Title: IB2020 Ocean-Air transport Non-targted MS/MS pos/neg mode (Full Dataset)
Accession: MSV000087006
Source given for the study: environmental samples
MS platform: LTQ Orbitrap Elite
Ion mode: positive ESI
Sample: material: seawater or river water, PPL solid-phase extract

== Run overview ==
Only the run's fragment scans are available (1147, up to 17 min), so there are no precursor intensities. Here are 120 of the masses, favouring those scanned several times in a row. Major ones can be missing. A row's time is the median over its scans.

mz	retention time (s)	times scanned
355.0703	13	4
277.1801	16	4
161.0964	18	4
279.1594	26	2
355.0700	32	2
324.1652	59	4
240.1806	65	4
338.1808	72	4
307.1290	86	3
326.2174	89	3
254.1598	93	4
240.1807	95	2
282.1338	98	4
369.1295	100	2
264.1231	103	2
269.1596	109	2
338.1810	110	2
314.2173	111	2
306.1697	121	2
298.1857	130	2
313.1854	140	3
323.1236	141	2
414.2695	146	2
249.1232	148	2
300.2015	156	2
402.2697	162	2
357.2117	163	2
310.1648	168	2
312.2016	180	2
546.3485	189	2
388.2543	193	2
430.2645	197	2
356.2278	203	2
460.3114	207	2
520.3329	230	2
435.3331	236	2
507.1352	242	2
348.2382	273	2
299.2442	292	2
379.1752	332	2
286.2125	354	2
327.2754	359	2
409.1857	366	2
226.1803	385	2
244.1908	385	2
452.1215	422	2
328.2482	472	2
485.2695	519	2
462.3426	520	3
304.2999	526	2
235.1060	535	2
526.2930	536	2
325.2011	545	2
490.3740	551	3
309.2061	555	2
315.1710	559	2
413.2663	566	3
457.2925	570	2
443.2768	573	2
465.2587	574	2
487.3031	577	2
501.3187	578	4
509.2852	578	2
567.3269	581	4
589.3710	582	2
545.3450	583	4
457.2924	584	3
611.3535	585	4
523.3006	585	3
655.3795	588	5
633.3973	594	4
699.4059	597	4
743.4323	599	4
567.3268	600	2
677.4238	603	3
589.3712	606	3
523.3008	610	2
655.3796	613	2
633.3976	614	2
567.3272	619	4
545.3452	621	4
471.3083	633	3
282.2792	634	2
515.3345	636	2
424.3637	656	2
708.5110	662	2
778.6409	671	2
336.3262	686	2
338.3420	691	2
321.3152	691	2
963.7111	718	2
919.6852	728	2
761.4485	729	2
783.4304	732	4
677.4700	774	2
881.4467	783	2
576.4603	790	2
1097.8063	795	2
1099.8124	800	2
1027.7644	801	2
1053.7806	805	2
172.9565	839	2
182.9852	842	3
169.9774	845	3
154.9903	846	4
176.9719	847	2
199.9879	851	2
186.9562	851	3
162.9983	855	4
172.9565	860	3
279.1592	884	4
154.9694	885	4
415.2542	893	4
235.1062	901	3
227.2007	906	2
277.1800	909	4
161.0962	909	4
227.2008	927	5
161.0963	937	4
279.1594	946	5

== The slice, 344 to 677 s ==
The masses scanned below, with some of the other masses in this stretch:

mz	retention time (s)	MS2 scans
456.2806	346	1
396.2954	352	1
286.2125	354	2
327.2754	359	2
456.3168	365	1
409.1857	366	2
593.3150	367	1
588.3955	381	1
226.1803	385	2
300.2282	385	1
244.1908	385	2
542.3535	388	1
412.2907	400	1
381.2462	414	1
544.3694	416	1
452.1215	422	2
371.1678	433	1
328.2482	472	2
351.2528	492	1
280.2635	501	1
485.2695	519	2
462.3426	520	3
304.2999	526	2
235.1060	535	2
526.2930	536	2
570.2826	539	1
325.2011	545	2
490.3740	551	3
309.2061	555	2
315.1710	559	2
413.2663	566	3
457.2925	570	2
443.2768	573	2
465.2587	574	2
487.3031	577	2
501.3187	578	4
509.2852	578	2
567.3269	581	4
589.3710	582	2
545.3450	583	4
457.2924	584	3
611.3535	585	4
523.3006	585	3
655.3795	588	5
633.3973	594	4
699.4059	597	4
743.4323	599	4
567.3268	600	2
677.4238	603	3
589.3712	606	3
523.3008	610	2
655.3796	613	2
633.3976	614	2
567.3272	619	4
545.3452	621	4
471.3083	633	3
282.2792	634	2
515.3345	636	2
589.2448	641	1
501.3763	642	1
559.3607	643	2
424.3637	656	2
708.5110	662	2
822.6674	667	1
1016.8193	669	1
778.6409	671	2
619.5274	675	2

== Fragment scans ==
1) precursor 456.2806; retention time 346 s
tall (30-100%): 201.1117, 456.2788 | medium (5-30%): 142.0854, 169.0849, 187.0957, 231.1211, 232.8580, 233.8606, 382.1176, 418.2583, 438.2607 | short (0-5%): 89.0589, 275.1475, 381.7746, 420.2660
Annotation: Ion formula probably C20H42NO10+. Another ion of the same compound would help confirm this.
Fragment ions:
142.0854 C7H12NO2+
169.0849 C9H13O3+
187.0957 C9H15O4+
201.1117 C10H17O4+
231.1211 C11H19O5+
456.2788 C20H42NO10+ (precursor)

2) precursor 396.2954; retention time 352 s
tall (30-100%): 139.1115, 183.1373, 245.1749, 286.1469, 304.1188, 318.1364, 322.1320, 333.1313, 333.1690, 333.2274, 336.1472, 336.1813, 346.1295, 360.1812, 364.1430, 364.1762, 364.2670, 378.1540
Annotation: Ion formula probably C19H42NO7+. A better scan would help confirm this.

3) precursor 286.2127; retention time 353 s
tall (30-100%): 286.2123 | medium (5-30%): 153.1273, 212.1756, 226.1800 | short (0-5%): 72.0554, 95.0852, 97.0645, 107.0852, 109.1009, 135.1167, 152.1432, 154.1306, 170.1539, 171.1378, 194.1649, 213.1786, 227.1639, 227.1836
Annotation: Ion formula probably C14H28N3O3+.
Fragment ions:
95.0852 C7H11+
97.0645 C6H9O+
107.0852 C8H11+
109.1009 C8H13+
135.1167 C10H15+
152.1432 C10H18N+
153.1273 C10H17O+
170.1539 C10H20NO+
171.1378 C10H19O2+
194.1649 C11H20N3+
212.1756 C11H22N3O+
226.1800 C13H24NO2+
227.1639 C13H23O3+
286.2123 C14H28N3O3+ (precursor)

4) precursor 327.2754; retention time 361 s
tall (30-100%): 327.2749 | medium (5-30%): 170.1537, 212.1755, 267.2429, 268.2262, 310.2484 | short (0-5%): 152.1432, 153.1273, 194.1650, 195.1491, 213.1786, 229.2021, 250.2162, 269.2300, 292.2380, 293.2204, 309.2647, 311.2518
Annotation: C17H35N4O2+; most likely C17H34N4O2 as [M+H]+. No structure assigned.
Fragment ions:
152.1432 C10H18N+
153.1273 C10H17O+
170.1537 C10H20NO+
194.1650 C11H20N3+
195.1491 C11H19N2O+
212.1755 C11H22N3O+
250.2162 C16H28NO+
267.2429 C16H31N2O+
268.2262 C16H30NO2+
292.2380 C17H30N3O+
309.2647 C17H33N4O+
310.2484 C17H32N3O2+
327.2749 C17H35N4O2+ (precursor)

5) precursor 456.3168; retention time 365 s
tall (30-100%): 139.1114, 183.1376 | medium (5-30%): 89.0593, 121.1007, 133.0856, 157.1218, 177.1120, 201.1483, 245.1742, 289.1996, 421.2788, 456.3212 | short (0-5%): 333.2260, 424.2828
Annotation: C21H46NO9+; most likely C21H42O9 as [M+NH4]+. No structure assigned.
Candidates for C21H42O9 [M+NH4]+, with the chance of each:
O=C(CCCCCCCCO)OCCOCCOCCOCCOCCOCCO (in silico): 0.07
O=C(O)CCCCCCCCOCCOCCOCCOCCOCCOCCO (in silico): 0.03
none of these: 0.90
Fragment ions:
89.0593 C4H9O2+
121.1007 C9H13+
133.0856 C6H13O3+
139.1114 C9H15O+
157.1218 C9H17O2+
177.1120 C8H17O4+
183.1376 C11H19O2+
201.1483 C11H21O3+
245.1742 C13H25O4+
421.2788 C21H41O8+

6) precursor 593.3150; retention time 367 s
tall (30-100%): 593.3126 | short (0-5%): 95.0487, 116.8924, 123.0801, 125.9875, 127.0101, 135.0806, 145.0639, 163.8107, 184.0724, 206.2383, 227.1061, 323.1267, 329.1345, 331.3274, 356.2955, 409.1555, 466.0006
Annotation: Low-mass fragments fit 123.0801 C8H11O+, 95.0487 C6H7O+.

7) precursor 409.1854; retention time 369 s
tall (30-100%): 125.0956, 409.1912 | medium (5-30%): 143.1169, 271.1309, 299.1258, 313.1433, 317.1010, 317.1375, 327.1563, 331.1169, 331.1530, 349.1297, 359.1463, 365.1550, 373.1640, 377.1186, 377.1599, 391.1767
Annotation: Composition C21H29O8+; not identified further.
Fragment ions:
125.0956 C8H13O+
271.1309 C17H19O3+
299.1258 C18H19O4+
317.1375 C18H21O5+
331.1169 C18H19O6+
331.1530 C19H23O5+
373.1640 C21H25O6+

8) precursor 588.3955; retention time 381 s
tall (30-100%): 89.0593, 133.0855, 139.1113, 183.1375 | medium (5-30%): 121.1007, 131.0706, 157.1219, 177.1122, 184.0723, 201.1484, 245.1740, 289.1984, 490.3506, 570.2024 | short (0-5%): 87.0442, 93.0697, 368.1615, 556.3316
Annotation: C27H58NO12+; most likely C27H54O12 as [M+NH4]+. No structure assigned.
Fragment ions:
89.0593 C4H9O2+
121.1007 C9H13+
131.0706 C6H11O3+
133.0855 C6H13O3+
139.1113 C9H15O+
157.1219 C9H17O2+
177.1122 C8H17O4+
183.1375 C11H19O2+
201.1484 C11H21O3+
245.1740 C13H25O4+

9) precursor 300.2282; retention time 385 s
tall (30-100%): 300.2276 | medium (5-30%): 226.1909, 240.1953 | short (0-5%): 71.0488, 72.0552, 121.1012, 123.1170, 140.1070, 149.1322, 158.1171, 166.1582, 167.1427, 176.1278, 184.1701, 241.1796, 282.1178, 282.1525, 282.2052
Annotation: Candidate ion formulas, none certain: C15H30N3O3+, score 0.56. Top candidate: [M+H]+ of C15H29N3O3. If C15H30N3O3+: fragment formulas: 241.1796 C14H25O3+, 240.1953 C14H26NO2+, 226.1909 C12H24N3O+, 176.1278 C8H18NO3+, 167.1427 C11H19O+, 166.1582 C11H20N+, 158.1171 C8H16NO2+, 149.1322 C11H17+, 140.1070 C8H14NO+, 123.1170 C9H15+, 121.1012 C9H13+, 71.0488 C4H7O+.

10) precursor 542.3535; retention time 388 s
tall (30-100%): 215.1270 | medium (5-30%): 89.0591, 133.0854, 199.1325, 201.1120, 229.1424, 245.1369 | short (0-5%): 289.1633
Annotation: C25H52NO11+; most likely C25H48O11 as [M+NH4]+. No structure assigned.
Fragment ions:
89.0591 C4H9O2+
133.0854 C6H13O3+
199.1325 C11H19O3+
201.1120 C10H17O4+
215.1270 C11H19O4+
229.1424 C12H21O4+
245.1369 C12H21O5+
289.1633 C14H25O6+

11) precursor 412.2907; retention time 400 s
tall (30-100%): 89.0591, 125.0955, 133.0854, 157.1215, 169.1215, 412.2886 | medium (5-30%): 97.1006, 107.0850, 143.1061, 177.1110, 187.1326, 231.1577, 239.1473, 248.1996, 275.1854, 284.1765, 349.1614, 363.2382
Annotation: C19H42NO8+; most likely C19H38O8 as [M+NH4]+. No structure assigned.
Fragment ions:
89.0591 C4H9O2+
97.1006 C7H13+
107.0850 C8H11+
125.0955 C8H13O+
133.0854 C6H13O3+
143.1061 C8H15O2+
157.1215 C9H17O2+
169.1215 C10H17O2+
177.1110 C8H17O4+
187.1326 C10H19O3+
239.1473 C10H23O6+
248.1996 C16H26NO+
412.2886 C19H42NO8+ (precursor)

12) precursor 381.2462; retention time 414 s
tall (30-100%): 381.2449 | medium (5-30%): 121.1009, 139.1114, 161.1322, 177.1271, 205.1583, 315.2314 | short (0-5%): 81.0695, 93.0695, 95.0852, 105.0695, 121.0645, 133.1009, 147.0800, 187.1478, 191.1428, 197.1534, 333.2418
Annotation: The ion is best explained as C22H37O3S+.
Fragment ions:
81.0695 C6H9+
93.0695 C7H9+
95.0852 C7H11+
105.0695 C8H9+
121.0645 C8H9O+
121.1009 C9H13+
133.1009 C10H13+
139.1114 C9H15O+
147.0800 C10H11O+
161.1322 C12H17+
177.1271 C12H17O+
187.1478 C14H19+
191.1428 C13H19O+
197.1534 C12H21O2+
205.1583 C14H21O+
315.2314 C21H31O2+
333.2418 C21H33O3+
381.2449 C22H37O3S+ (precursor)

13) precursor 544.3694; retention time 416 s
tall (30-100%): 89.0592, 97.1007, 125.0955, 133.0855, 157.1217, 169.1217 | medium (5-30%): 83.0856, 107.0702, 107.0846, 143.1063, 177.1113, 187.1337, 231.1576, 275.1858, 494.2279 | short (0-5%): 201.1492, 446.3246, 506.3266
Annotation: C25H54NO11+; most likely C25H50O11 as [M+NH4]+. No structure assigned.
Candidates for C25H50O11 [M+NH4]+, with the chance of each:
COC(=O)CCCCCCCOCCOCCOCCOCCOCCOCCOCCOCCO (in silico): 0.13
none of these: 0.87
Fragment ions:
83.0856 C6H11+
89.0592 C4H9O2+
97.1007 C7H13+
107.0702 C4H11O3+
107.0846 C8H11+
125.0955 C8H13O+
133.0855 C6H13O3+
143.1063 C8H15O2+
157.1217 C9H17O2+
169.1217 C10H17O2+
177.1113 C8H17O4+
231.1576 C12H23O4+

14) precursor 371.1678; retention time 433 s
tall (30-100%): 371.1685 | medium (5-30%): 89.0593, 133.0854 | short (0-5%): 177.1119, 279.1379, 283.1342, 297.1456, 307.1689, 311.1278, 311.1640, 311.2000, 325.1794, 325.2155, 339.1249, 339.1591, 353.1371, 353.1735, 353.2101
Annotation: Reads as metal adduct ion.

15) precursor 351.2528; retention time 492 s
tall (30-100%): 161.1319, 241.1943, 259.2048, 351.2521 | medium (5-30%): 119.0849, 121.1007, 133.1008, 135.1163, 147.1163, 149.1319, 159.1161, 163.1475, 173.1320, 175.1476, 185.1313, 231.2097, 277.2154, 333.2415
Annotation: Probably MG 18:4, C21H34O4, as [M+H]+.
Fragment ions:
119.0849 C9H11+
121.1007 C9H13+
133.1008 C10H13+
135.1163 C10H15+
147.1163 C11H15+
149.1319 C11H17+
159.1161 C12H15+
161.1319 C12H17+
163.1475 C12H19+
173.1320 C13H17+
175.1476 C13H19+
185.1313 C14H17+
231.2097 C17H27+
241.1943 C18H25+
259.2048 C18H27O+
277.2154 C18H29O2+
333.2415 C21H33O3+
351.2521 C21H35O4+ (precursor)

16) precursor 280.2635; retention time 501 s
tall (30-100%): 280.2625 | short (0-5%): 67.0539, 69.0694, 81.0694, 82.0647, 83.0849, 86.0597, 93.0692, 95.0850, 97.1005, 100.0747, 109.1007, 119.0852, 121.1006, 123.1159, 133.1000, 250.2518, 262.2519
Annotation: A weak lead: SPB 18:2;O2, C18H35NO2, [M+H-H2O]+.
Fragment ions:
67.0539 C5H7+
69.0694 C5H9+
81.0694 C6H9+
82.0647 C5H8N+
83.0849 C6H11+
86.0597 C4H8NO+
93.0692 C7H9+
95.0850 C7H11+
97.1005 C7H13+
100.0747 C5H10NO+
109.1007 C8H13+
119.0852 C9H11+
121.1006 C9H13+
123.1159 C9H15+
133.1000 C10H13+
250.2518 C17H32N+
262.2519 C18H32N+
280.2625 C18H34NO+ (precursor)

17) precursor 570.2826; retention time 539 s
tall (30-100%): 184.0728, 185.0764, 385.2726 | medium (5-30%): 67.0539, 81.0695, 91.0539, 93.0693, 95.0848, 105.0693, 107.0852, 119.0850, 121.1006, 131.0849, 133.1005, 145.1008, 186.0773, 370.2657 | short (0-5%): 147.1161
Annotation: A weak lead: LPS 22:6, C28H44NO9P, [M+H]+. A better scan would help confirm this.
Fragment ions:
67.0539 C5H7+
81.0695 C6H9+
91.0539 C7H7+
93.0693 C7H9+
95.0848 C7H11+
105.0693 C8H9+
107.0852 C8H11+
119.0850 C9H11+
121.1006 C9H13+
131.0849 C10H11+
133.1005 C10H13+
145.1008 C11H13+
147.1161 C11H15+
184.0728 C5H15NO4P+
385.2726 C25H37O3+

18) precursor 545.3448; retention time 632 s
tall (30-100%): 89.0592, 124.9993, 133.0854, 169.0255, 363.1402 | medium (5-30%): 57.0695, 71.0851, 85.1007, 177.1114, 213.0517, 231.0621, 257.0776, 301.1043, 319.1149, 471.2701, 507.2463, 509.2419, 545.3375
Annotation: [M+H]+ of C25H53O10P; a weak lead is CCCCCCCCCCCCCOCCOCCOCCOCCOCCOCCOP(=O)(O)O or something close to it. Likely class: Organic phosphoric acids and derivatives.
Candidates for C25H53O10P [M+H]+, with the chance of each:
CCCCCCCCCCCCCOCCOCCOCCOCCOCCOCCOP(=O)(O)O: 0.18
CC(C)CCCCCCCCCCOCCOCCOCCOCCOCCOCCOP(=O)(O)O: 0.08
none of these: 0.74
Fragment ions:
57.0695 C4H9+
71.0851 C5H11+
85.1007 C6H13+
89.0592 C4H9O2+
124.9993 C2H6O4P+
133.0854 C6H13O3+
169.0255 C4H10O5P+
177.1114 C8H17O4+
213.0517 C6H14O6P+
231.0621 C6H16O7P+
257.0776 C8H18O7P+
301.1043 C10H22O8P+
319.1149 C10H24O9P+
363.1402 C12H28O10P+
471.2701 C21H44O9P+
545.3375 C25H54O10P+ (precursor)

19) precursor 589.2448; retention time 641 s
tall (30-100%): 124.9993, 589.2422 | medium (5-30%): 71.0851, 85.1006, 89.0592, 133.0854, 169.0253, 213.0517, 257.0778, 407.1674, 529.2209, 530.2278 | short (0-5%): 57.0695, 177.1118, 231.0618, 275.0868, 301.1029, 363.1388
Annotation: Mass differences fit C2H4O2 to 529.2209. Low-mass fragments fit 133.0854 C6H13O3+, 89.0592 C4H9O2+, 85.1006 C6H13+, 71.0851 C5H11+, 57.0695 C4H9+. Commonly read as 133.0854 (polyethylene glycol unit), 89.0592 (polyethylene glycol unit), though other structures fit.

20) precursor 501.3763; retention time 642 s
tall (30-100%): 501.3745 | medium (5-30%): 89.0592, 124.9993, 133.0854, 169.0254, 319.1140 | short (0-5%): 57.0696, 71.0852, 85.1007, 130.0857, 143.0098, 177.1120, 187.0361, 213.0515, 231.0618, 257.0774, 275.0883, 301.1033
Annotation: [M+Na]+ of C26H54O7; a weak lead is 3,6,9,12,15,18-Hexaoxadotriacontan-1-ol, CCCCCCCCCCCCCCOCCOCCOCCOCCOCCOCCO or something close to it. Another ion of the same compound would help confirm this.
Fragment ions:
57.0696 C4H9+
71.0852 C5H11+
85.1007 C6H13+
501.3745 C26H54NaO7+ (precursor)

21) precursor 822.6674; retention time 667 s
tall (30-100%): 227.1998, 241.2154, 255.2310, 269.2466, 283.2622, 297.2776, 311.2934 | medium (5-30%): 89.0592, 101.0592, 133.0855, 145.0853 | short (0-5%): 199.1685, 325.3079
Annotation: Low-mass fragments fit 145.0853 C7H13O3+, 133.0855 C6H13O3+, 101.0592 C5H9O2+, 89.0592 C4H9O2+.

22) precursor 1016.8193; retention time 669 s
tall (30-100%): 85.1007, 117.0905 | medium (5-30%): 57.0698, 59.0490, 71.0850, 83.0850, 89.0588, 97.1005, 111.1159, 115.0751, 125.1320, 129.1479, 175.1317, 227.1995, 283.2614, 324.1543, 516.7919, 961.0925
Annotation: Low-mass fragments fit 125.1320 C9H17+, 117.0905 C6H13O2+, 115.0751 C6H11O2+, 111.1159 C8H15+, 97.1005 C7H13+, 85.1007 C6H13+, 83.0850 C6H11+, 71.0850 C5H11+, 59.0490 C3H7O+, 57.0698 C4H9+.

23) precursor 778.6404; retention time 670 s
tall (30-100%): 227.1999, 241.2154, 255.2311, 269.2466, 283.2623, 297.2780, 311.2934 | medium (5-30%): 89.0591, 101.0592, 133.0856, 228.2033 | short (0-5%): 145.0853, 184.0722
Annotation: Low-mass fragments fit 133.0856 C6H13O3+, 101.0592 C5H9O2+, 89.0591 C4H9O2+.

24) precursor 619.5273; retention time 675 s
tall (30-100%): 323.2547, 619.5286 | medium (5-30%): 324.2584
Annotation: Ion formula probably C37H72NaO5+.
Fragment ions:
323.2547 C18H36NaO3+
619.5286 C37H72NaO5+ (precursor)

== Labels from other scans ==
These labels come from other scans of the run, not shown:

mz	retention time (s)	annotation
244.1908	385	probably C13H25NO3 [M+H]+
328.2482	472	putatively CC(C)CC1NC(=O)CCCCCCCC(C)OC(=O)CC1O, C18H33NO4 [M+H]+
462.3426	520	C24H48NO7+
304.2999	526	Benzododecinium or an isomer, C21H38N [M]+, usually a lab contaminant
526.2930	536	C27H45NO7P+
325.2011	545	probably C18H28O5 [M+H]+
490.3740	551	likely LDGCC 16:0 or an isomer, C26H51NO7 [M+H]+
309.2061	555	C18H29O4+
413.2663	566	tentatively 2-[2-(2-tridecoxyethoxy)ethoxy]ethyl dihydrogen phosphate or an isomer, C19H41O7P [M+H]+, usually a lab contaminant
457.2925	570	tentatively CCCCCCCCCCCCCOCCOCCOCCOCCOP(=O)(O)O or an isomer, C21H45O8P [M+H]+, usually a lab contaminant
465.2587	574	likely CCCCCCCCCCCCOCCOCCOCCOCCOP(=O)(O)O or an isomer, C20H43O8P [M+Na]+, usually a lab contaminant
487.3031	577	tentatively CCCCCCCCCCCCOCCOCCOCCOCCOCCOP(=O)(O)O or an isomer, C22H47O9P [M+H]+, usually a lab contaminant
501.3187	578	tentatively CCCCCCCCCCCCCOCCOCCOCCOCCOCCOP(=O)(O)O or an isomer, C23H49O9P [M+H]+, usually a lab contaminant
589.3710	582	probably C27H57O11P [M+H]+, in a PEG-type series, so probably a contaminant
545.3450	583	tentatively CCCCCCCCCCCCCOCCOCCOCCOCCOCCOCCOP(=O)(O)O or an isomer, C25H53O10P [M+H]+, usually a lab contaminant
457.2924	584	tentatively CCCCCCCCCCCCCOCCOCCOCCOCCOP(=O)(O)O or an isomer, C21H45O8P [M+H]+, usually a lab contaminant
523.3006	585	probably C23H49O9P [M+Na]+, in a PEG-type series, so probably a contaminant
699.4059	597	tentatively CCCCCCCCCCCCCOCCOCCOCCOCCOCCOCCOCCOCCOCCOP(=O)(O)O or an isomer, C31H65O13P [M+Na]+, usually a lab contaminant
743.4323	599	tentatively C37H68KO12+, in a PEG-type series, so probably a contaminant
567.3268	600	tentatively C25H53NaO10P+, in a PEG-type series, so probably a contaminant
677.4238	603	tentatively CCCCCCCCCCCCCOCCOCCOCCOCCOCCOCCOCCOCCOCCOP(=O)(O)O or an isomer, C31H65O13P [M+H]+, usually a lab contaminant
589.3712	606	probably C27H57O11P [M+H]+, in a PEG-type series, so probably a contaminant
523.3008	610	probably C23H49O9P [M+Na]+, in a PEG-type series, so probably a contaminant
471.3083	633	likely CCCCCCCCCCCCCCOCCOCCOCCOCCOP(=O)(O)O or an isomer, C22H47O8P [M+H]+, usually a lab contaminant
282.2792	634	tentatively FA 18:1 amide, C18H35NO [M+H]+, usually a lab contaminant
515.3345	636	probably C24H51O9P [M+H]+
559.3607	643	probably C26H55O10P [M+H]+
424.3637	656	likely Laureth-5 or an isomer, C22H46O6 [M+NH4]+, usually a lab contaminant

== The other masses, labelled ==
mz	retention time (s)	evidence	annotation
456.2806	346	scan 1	tentatively C20H42NO10+, in a PEG-type series, so probably a contaminant
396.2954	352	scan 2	tentatively C19H42NO7+
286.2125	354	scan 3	tentatively C14H28N3O3+
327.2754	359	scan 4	probably C17H34N4O2 [M+H]+
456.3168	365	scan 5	probably C21H42O9 [M+NH4]+
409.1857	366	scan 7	C21H29O8+
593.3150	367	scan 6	unlabelled
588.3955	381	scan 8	probably C27H54O12 [M+NH4]+
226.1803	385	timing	probably [M+H-H2O]+ of the molecule that gives 244.1908 (C13H25NO3)
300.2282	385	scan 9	unlabelled
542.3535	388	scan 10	probably C25H48O11 [M+NH4]+
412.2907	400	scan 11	probably C19H38O8 [M+NH4]+
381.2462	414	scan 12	C22H37O3S+
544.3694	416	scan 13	probably C25H50O11 [M+NH4]+
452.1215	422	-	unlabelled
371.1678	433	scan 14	probably a metal adduct ion
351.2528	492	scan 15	likely MG 18:4, C21H34O4 [M+H]+
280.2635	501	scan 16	tentatively SPB 18:2;O2, C18H35NO2 [M+H-H2O]+
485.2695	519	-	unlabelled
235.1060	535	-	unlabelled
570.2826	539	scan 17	tentatively LPS 22:6, C28H44NO9P [M+H]+
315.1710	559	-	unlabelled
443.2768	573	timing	probably [M+H]+ of the molecule that gives 465.2587 (likely CCCCCCCCCCCCOCCOCCOCCOCCOP(=O)(O)O or an isomer), usually a lab contaminant
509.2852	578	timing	probably [M+Na]+ of the molecule that gives 487.3031 (tentatively CCCCCCCCCCCCOCCOCCOCCOCCOCCOP(=O)(O)O or an isomer), usually a lab contaminant
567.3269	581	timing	probably [M+Na]+ of the molecule that gives 545.3450 (tentatively CCCCCCCCCCCCCOCCOCCOCCOCCOCCOCCOP(=O)(O)O or an isomer), usually a lab contaminant
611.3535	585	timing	probably [M+Na]+ of the molecule that gives 589.3710 (C27H57O11P), in a PEG-type series, so probably a contaminant
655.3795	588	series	likely an ethoxylated polymer, in a series with steps of C2H4O
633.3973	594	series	likely an ethoxylated polymer, in a series with steps of C2H4O
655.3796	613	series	likely an ethoxylated polymer, in a series with steps of C2H4O
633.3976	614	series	likely an ethoxylated polymer, in a series with steps of C2H4O
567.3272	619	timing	probably [M+Na]+ of the molecule that gives 545.3452 (tentatively CCCCCCCCCCCCCOCCOCCOCCOCCOCCOCCOP(=O)(O)O or an isomer), usually a lab contaminant
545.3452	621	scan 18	tentatively CCCCCCCCCCCCCOCCOCCOCCOCCOCCOCCOP(=O)(O)O or an isomer, C25H53O10P [M+H]+, usually a lab contaminant
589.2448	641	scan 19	unlabelled
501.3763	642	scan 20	tentatively 3,6,9,12,15,18-Hexaoxadotriacontan-1-ol or an isomer, C26H54O7 [M+Na]+, usually a lab contaminant
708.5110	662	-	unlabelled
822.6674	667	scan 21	unlabelled
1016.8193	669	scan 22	unlabelled
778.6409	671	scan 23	unlabelled
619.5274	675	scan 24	tentatively C37H72NaO5+

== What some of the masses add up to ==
- At 385 s, 2 masses probably come from one molecule, C13H25NO3: 244.1908 [M+H]+ and 226.1803 [M+H-H2O]+.
- At 574 s, 2 masses probably come from one molecule, likely CCCCCCCCCCCCOCCOCCOCCOCCOP(=O)(O)O or an isomer (C20H43O8P), usually a lab contaminant: 465.2587 [M+Na]+ and 443.2768 [M+H]+.
- At 577 s, 2 masses probably come from one molecule, tentatively CCCCCCCCCCCCOCCOCCOCCOCCOCCOP(=O)(O)O or an isomer (C22H47O9P), usually a lab contaminant: 487.3031 [M+H]+ and 509.2852 [M+Na]+.
- At 582 s, 2 masses probably come from one molecule, C27H57O11P, in a PEG-type series, so probably a contaminant: 589.3710 [M+H]+ and 611.3535 [M+Na]+.
- At 583 s, 2 masses probably come from one molecule, tentatively CCCCCCCCCCCCCOCCOCCOCCOCCOCCOCCOP(=O)(O)O or an isomer (C25H53O10P), usually a lab contaminant: 545.3450 [M+H]+ and 567.3269 [M+Na]+.
- At 621 s, 2 masses probably come from one molecule, tentatively CCCCCCCCCCCCCOCCOCCOCCOCCOCCOCCOP(=O)(O)O or an isomer (C25H53O10P), usually a lab contaminant: 545.3452 [M+H]+ and 567.3272 [M+Na]+.